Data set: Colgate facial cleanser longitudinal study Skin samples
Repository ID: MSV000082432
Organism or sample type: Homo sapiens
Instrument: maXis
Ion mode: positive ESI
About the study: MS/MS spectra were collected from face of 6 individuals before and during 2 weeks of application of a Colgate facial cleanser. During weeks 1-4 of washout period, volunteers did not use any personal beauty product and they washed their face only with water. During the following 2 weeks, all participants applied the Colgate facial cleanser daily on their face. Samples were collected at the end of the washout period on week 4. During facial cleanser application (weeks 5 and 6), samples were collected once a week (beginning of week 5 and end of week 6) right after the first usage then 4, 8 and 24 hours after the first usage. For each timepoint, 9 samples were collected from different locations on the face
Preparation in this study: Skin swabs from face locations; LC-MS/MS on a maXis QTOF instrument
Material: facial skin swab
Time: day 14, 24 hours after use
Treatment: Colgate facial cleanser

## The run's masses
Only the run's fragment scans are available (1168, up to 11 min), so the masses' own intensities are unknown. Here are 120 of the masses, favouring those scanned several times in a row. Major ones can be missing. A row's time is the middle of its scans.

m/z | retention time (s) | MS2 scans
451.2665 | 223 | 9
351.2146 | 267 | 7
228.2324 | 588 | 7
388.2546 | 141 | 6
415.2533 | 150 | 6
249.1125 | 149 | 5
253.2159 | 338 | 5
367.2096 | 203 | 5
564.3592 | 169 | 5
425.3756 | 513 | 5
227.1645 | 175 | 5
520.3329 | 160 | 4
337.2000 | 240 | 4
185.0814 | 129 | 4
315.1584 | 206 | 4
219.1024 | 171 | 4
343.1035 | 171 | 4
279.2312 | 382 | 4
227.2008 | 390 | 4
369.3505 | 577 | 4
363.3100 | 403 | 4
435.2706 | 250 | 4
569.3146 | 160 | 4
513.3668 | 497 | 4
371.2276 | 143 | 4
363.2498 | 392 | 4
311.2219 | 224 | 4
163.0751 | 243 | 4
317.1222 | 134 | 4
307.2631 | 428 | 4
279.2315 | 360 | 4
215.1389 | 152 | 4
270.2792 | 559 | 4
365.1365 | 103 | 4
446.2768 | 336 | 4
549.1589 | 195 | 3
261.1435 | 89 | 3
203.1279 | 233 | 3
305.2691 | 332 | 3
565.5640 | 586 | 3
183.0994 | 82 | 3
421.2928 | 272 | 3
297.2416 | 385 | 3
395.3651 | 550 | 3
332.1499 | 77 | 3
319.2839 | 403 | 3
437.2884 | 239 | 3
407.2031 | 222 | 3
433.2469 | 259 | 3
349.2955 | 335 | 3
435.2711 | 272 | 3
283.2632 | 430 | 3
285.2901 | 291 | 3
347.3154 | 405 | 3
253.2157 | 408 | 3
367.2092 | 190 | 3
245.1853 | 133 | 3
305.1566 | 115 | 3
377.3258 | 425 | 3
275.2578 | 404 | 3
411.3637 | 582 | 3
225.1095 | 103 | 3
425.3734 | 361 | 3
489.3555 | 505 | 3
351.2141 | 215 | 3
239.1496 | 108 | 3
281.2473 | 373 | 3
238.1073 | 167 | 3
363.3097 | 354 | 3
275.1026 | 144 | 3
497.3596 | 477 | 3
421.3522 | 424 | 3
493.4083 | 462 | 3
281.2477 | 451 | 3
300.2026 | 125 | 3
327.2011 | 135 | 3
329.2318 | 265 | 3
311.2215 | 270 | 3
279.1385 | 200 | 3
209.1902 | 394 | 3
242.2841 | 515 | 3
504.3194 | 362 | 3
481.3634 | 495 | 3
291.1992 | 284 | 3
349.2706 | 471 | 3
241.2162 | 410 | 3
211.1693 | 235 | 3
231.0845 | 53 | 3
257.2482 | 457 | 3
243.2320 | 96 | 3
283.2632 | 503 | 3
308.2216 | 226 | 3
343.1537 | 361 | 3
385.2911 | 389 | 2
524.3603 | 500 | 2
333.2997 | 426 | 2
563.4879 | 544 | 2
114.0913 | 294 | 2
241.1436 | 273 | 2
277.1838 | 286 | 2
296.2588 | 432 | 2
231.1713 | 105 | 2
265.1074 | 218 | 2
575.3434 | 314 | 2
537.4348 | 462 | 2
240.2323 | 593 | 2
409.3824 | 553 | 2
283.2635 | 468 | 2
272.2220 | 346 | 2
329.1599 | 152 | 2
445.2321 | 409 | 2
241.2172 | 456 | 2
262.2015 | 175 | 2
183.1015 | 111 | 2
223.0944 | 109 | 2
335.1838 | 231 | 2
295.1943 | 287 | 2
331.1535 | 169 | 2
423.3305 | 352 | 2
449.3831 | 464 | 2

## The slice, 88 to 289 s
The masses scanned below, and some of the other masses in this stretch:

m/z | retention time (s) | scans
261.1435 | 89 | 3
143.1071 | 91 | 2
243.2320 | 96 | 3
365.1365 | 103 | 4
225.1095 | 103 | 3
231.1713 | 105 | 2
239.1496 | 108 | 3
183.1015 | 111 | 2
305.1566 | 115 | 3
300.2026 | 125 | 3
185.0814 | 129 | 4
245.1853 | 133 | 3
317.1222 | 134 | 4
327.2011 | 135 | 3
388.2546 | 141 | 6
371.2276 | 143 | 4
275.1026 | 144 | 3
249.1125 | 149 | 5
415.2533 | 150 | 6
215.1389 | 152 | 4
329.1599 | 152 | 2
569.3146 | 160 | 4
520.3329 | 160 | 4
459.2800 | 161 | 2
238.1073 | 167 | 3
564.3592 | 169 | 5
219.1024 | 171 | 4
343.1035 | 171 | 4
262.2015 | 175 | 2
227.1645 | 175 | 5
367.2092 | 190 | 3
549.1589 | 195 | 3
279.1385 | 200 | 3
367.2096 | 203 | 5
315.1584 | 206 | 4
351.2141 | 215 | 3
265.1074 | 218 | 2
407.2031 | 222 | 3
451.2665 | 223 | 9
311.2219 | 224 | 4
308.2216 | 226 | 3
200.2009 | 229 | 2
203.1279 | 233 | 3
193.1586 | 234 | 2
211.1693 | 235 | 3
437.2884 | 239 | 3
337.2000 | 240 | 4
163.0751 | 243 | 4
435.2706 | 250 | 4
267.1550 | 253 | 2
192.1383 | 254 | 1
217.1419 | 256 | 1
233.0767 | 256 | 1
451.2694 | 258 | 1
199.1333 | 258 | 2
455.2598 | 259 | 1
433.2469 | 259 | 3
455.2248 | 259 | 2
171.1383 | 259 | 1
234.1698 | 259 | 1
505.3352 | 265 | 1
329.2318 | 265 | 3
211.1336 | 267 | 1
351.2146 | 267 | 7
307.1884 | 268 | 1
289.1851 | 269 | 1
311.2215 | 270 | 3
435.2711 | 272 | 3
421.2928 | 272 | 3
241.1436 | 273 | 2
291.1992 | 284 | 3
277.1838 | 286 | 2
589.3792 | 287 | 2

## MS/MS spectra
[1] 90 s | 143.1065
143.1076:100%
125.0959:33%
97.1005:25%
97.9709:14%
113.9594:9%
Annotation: Ion C8H15O2+, likely [M+H]+ of C8H14O2; structure open.
Peak formulas, by exact mass:
143.1076 = C8H15O2+ (precursor)
125.0959 = C8H13O+ (H2O lost)
97.1005 = C7H13+ (CH2O2 lost)
Chance of each structure for C8H14O2 [M+H]+:
6,7-dimethyloxepan-2-one, CC1CCCC(=O)OC1C (0.10)
CCCC1CCCC(=O)O1 (0.05)
gamma-Octanolactone, CCCCC1CCC(=O)O1 (0.05)
something else (0.80)

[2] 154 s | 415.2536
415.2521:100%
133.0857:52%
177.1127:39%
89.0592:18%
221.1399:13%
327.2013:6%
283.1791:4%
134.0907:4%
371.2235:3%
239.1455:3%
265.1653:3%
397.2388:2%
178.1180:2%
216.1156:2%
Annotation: Level 2: Nonaethylene glycol | C18H38O10 | [M+H]+ | C(COCCO)OCCOCCOCCOCCOCCOCCOCCO.
Peak formulas, by exact mass:
415.2521 = C18H39O10+ (precursor)
327.2013 = C14H31O8+ (*OCCOCCOCCOCCOCCOCCOCCO)
265.1653 = C12H25O6+ (*CCOCCOCCOCCOCCOCCO)
177.1127 = C8H17O4+ (*CCOCCOCCOCCO)
133.0857 = C6H13O3+ (*CCOCCOCCO)
89.0592 = C4H9O2+ (*CCOCCO)

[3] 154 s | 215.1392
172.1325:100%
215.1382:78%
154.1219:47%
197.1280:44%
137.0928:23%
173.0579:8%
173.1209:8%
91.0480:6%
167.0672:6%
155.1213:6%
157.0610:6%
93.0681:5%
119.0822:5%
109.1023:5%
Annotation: Ion C10H19N2O3+, likely [M+H]+ of C10H18N2O3; structure open.
Peak formulas, by exact mass:
215.1382 = C10H19N2O3+ (precursor)
197.1280 = C10H17N2O2+ (H2O lost)
172.1325 = C9H18NO2+ (HNCO lost)
157.0610 = C6H9N2O3+ (C4H10 lost)
154.1219 = C9H16NO+ (CH3NO2 lost)
137.0928 = C4H13N2O3+ (C6H6 lost)
119.0822 = C4H11N2O2+ (C6H8O lost)
109.1023 = C8H13+ (C2H6N2O3 lost)
Chance of each structure for C10H18N2O3 [M+H]+:
Dethiobiotin, CC1NC(=O)NC1CCCCCC(=O)O (0.38)
2-[1-[(carbamoylamino)methyl]cyclohexyl]acetic acid, NC(=O)NCC1(CC(=O)O)CCCCC1 (0.16)
something else (0.46)

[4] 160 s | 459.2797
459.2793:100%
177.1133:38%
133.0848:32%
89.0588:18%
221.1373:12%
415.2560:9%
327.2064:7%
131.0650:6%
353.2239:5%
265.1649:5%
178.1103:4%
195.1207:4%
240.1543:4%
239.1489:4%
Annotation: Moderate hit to decaethylene glycol, C(COCCOCCOCCO)OCCOCCOCCOCCOCCOCCO; C20H42O11 as [M+H]+. The formula is firmer than the structure.
Peak formulas, by exact mass:
459.2793 = C20H43O11+ (precursor)
415.2560 = C18H39O10+ (C2H4O lost)
265.1649 = C12H25O6+ (C8H18O5 lost)
239.1489 = C10H23O6+
221.1373 = C10H21O5+
177.1133 = C8H17O4+
133.0848 = C6H13O3+
89.0588 = C4H9O2+

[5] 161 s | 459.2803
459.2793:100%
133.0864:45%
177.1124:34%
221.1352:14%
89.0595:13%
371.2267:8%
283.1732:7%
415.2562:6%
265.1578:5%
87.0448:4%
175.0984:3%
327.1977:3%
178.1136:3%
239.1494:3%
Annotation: C20H42O11, seen as [M+H]+; assigned to decaethylene glycol, OCCOCCOCCOCCOCCOCCOCCOCCOCCOCCO.
Peak formulas, by exact mass:
459.2793 = C20H43O11+ (precursor)
415.2562 = C18H39O10+ (C2H4O lost)
371.2267 = C16H35O9+ (*OCCOCCOCCOCCOCCOCCOCCOCCO)
283.1732 = C12H27O7+ (*OCCOCCOCCOCCOCCOCCO)
239.1494 = C10H23O6+ (*OCCOCCOCCOCCOCCO)
177.1124 = C8H17O4+ (*CCOCCOCCOCCO)
133.0864 = C6H13O3+ (*CCOCCOCCO)
89.0595 = C4H9O2+ (*CCOCCO)
87.0448 = C4H7O2+
Chance of each structure for C20H42O11 [M+H]+:
decaethylene glycol, OCCOCCOCCOCCOCCOCCOCCOCCOCCOCCO (0.95)
something else (0.05)

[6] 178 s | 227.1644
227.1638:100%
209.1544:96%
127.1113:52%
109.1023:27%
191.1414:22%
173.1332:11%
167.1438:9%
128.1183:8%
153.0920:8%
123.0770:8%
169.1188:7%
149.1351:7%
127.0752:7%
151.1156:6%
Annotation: The ion is C13H23O3+.
Peak formulas, by exact mass:
227.1638 = C13H23O3+ (precursor)
209.1544 = C13H21O2+ (H2O lost)
191.1414 = C13H19O+ (2 H2O lost)
173.1332 = C13H17+ (3 H2O lost)
167.1438 = C11H19O+ (C2H4O2 lost)
153.0920 = C9H13O2+ (C4H10O lost)
127.1113 = C8H15O+ (C5H8O2 lost)
127.0752 = C7H11O2+ (C6H12O lost)
109.1023 = C8H13+ (C5H10O3 lost)

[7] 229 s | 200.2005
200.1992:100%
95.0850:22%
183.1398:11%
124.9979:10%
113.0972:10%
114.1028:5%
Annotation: The ion is C12H26NO+.
Peak formulas, by exact mass:
200.1992 = C12H26NO+ (precursor)
113.0972 = C7H13O+ (C5H13N lost)
95.0850 = C7H11+

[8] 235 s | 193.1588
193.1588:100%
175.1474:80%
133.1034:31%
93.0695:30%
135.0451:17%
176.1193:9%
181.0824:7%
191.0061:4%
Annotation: The ion is C13H21O+.
Peak formulas, by exact mass:
193.1588 = C13H21O+ (precursor)
175.1474 = C13H19+ (H2O lost)
93.0695 = C7H9+ (C6H12O lost)

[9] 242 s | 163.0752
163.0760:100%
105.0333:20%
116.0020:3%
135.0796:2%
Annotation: Ion C10H11O2+, likely [M+H]+ of C10H10O2; structure open.
Peak formulas, by exact mass:
163.0760 = C10H11O2+ (precursor)
135.0796 = C9H11O+ (CO lost)
105.0333 = C7H5O+ (C3H6O lost)
Chance of each structure for C10H10O2 [M+H]+:
5-ethoxy-2-benzofuran, CCOc1ccc2cocc2c1 (0.37)
3-methyl-2,4-benzodioxepine, CC1OC=c2ccccc2=CO1 (0.16)
Benzoylacetone, CC(=O)CC(=O)c1ccccc1 (0.10)
Allyl benzoate, C=CCOC(=O)c1ccccc1 (0.09)
something else (0.28)

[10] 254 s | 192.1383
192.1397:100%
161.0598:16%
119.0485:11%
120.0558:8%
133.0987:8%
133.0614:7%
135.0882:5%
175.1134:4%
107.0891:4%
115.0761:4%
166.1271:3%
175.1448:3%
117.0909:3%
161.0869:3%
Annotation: The ion is C12H18NO+.

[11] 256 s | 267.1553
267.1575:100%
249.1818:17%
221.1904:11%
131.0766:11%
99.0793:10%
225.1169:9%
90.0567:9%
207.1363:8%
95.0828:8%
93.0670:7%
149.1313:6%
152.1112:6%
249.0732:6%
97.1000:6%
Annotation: Ion formula probably C13H24NaO4+. A better scan would help confirm this.

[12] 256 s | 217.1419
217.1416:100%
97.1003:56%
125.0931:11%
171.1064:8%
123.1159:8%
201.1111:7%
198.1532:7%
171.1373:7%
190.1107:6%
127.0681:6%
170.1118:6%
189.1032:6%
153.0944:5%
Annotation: Ion formula probably C11H21O4+.
Peak formulas, by exact mass:
217.1416 = C11H21O4+ (precursor)
201.1111 = C10H17O4+ (CH4 lost)
171.1373 = C10H19O2+ (CH2O2 lost)
123.1159 = C9H15+ (C2H6O4 lost)
97.1003 = C7H13+ (C4H8O4 lost)

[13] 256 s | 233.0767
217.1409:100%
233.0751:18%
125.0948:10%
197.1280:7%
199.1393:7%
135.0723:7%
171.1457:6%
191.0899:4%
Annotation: Ion formula probably C11H14NaO4+. A better scan would help confirm this. Some main peaks are unassigned, so the spectrum may be mixed.

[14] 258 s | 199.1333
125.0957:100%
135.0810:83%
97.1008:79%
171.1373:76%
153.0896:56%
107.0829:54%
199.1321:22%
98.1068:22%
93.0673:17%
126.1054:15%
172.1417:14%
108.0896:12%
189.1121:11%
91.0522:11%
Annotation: Ion C11H19O3+, likely [M+H]+ of C11H18O3; structure open. A better scan would help confirm this.
Peak formulas, by exact mass:
199.1321 = C11H19O3+ (precursor)
171.1373 = C10H19O2+ (CO lost)
153.0896 = C9H13O2+ (C2H6O lost)
135.0810 = C9H11O+
125.0957 = C8H13O+ (C3H6O2 lost)
97.1008 = C7H13+ (C4H6O3 lost)

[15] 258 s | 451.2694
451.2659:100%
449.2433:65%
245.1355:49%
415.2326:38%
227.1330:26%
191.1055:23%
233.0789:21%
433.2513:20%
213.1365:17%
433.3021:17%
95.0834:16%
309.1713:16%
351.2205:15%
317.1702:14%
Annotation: Ion formula probably C21H40NO9+. The selected precursor is its M+1 isotope peak.

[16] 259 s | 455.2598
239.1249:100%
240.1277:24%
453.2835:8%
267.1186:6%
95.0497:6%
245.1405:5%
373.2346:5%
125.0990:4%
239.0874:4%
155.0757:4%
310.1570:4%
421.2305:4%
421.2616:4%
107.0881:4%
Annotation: The ion is C22H40NaO8+. A better scan would help confirm this.
Peak formulas, by exact mass:
267.1186 = C12H20NaO5+ (C10H20O3 lost)
239.1249 = C11H20NaO4+
239.0874 = C10H16NaO5+
95.0497 = C6H7O+

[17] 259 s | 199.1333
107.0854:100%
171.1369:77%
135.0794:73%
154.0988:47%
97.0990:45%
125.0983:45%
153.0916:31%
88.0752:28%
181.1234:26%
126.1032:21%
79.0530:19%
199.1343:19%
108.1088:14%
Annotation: The ion is C11H19O3+.
Peak formulas, by exact mass:
199.1343 = C11H19O3+ (precursor)
181.1234 = C11H17O2+ (H2O lost)
171.1369 = C10H19O2+ (CO lost)
153.0916 = C9H13O2+ (C2H6O lost)
135.0794 = C9H11O+
107.0854 = C8H11+ (C3H8O3 lost)
79.0530 = C6H7+ (C5H12O3 lost)

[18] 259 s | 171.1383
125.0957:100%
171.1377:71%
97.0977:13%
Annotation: Ion C10H19O2+, likely [M+H]+ of C10H18O2; structure open.
Peak formulas, by exact mass:
171.1377 = C10H19O2+ (precursor)
125.0957 = C8H13O+ (C2H6O lost)

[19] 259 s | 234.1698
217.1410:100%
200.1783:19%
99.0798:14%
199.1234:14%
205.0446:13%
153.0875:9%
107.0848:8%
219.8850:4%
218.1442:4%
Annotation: The ion is C11H24NO4+. A better scan would help confirm this.

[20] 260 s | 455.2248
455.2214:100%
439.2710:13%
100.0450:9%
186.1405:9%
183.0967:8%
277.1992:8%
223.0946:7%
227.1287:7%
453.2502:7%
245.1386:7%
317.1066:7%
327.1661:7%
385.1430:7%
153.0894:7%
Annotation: Ion formula probably C21H36NaO9+. Another ion of the same compound would help confirm this.

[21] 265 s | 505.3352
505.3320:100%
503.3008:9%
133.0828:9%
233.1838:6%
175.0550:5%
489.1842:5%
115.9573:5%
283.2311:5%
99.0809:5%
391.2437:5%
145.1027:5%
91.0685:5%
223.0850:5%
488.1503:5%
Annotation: Ion formula probably C24H50NaO9+. Another ion of the same compound would help confirm this.

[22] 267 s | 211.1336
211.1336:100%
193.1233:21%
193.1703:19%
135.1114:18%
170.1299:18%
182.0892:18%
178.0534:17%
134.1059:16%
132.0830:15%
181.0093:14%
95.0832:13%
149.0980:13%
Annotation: The ion is C12H19O3+. A better scan would help confirm this.

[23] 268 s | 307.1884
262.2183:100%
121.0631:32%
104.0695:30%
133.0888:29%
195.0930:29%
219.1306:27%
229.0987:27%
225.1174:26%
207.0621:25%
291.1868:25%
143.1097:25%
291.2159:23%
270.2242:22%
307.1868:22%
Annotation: Ion formula probably C16H28NaO4+. Another ion of the same compound would help confirm this. Some main peaks are unassigned, so the spectrum may be mixed.

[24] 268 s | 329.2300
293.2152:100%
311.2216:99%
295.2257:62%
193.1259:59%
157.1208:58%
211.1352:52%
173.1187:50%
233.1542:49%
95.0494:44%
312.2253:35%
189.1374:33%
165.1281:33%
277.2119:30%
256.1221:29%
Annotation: The ion is C18H33O5+. A better scan would help confirm this. Some main peaks are unassigned, so the spectrum may be mixed.

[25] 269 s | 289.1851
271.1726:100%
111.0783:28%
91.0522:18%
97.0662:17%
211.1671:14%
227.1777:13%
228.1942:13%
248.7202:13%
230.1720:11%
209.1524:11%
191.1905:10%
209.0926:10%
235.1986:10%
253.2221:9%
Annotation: Ion formula probably C15H29O3S+. A better scan would help confirm this.

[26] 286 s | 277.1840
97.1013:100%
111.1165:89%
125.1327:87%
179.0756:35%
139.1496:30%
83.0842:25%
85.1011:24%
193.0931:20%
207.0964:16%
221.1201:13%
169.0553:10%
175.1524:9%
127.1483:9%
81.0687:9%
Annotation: The ion is C14H29O3S+.
Peak formulas, by exact mass:
221.1201 = C10H21O3S+ (C4H8 lost)
175.1524 = C10H23S+ (C4H6O3 lost)
127.1483 = C9H19+ (C5H10O3S lost)
125.1327 = C9H17+ (C5H12O3S lost)
111.1165 = C8H15+ (C6H14O3S lost)
97.1013 = C7H13+ (C7H16O3S lost)
85.1011 = C6H13+ (C8H16O3S lost)
83.0842 = C6H11+ (C8H18O3S lost)
81.0687 = C6H9+

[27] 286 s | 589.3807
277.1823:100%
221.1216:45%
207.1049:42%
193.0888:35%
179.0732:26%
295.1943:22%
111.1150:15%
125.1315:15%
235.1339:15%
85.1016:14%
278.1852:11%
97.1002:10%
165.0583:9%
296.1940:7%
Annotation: The ion is C28H61O8S2+.
Peak formulas, by exact mass:
295.1943 = C14H31O4S+
277.1823 = C14H29O3S+
235.1339 = C14H19O3+
221.1216 = C10H21O3S+
207.1049 = C9H19O3S+
193.0888 = C8H17O3S+
179.0732 = C7H15O3S+
165.0583 = C6H13O3S+
125.1315 = C9H17+
97.1002 = C7H13+
85.1016 = C6H13+

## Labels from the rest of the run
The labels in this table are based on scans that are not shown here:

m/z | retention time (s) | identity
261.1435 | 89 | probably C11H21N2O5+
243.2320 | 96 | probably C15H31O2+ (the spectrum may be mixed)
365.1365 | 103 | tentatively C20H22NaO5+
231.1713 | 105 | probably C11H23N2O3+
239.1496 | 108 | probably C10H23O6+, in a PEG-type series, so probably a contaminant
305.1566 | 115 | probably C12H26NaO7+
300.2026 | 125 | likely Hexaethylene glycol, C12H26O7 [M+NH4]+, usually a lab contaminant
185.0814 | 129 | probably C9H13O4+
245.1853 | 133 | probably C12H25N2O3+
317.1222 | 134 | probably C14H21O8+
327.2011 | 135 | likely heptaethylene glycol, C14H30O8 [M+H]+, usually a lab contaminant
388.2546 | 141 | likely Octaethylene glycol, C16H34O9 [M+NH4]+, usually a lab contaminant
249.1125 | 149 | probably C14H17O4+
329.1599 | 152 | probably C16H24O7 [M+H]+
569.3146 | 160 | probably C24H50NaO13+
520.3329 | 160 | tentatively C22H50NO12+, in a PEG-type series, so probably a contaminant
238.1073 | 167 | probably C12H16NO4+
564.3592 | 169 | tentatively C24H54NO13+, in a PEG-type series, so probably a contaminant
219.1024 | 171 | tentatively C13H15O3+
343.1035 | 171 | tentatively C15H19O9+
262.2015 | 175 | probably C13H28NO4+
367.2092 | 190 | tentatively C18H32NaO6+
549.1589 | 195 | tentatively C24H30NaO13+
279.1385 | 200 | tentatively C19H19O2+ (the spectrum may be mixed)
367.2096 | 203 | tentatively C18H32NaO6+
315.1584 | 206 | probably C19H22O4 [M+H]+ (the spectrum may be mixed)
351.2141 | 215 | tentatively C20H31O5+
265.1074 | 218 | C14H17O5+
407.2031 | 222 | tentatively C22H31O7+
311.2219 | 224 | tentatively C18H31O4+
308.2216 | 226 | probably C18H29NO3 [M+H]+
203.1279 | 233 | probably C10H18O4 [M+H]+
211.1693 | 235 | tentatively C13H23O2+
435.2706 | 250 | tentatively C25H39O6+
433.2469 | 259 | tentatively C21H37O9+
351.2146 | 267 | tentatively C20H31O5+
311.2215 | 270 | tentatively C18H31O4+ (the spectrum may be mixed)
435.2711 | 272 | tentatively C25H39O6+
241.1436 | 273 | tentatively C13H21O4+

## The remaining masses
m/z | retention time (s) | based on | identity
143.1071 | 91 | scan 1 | probably C8H14O2 [M+H]+
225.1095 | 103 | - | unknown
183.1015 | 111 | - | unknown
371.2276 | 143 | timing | probably [M+H]+ of the molecule that gives 388.2546 (likely Octaethylene glycol), usually a lab contaminant
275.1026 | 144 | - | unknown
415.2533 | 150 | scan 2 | putatively Nonaethylene glycol, C18H38O10 [M+H]+, usually a lab contaminant
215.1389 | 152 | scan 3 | probably C10H18N2O3 [M+H]+
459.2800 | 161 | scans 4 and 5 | decaethylene glycol, C20H42O11 [M+H]+, usually a lab contaminant
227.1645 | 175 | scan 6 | C13H23O3+
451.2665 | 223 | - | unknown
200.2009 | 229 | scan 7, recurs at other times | C12H26NO+ (perhaps background, or a peak's tail)
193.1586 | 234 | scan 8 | C13H21O+
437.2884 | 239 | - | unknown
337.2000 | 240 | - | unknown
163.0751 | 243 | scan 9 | probably C10H10O2 [M+H]+
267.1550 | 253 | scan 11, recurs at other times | tentatively C13H24NaO4+ (perhaps background, or a peak's tail)
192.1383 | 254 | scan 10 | probably C12H18NO+
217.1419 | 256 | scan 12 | tentatively C11H21O4+
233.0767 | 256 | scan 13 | tentatively C11H14NaO4+ (the spectrum may be mixed)
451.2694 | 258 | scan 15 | perhaps an isotope peak of C21H40NO9+
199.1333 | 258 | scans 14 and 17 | probably C11H18O3 [M+H]+
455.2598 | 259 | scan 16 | probably C22H40NaO8+
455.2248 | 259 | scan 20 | tentatively C21H36NaO9+
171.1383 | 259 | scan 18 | probably C10H18O2 [M+H]+
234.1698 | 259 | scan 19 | probably C11H24NO4+
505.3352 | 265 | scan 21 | tentatively C24H50NaO9+
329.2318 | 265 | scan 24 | probably C18H33O5+ (the spectrum may be mixed)
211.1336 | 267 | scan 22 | probably C12H19O3+
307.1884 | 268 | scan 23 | tentatively C16H28NaO4+ (the spectrum may be mixed)
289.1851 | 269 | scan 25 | tentatively C15H29O3S+
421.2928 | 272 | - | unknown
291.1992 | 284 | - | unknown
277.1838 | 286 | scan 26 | C14H29O3S+
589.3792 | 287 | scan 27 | C28H61O8S2+

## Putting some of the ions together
- At 141 s, 2 masses probably come from one molecule, likely Octaethylene glycol (C16H34O9), usually a lab contaminant: 388.2546 [M+NH4]+ and 371.2276 [M+H]+.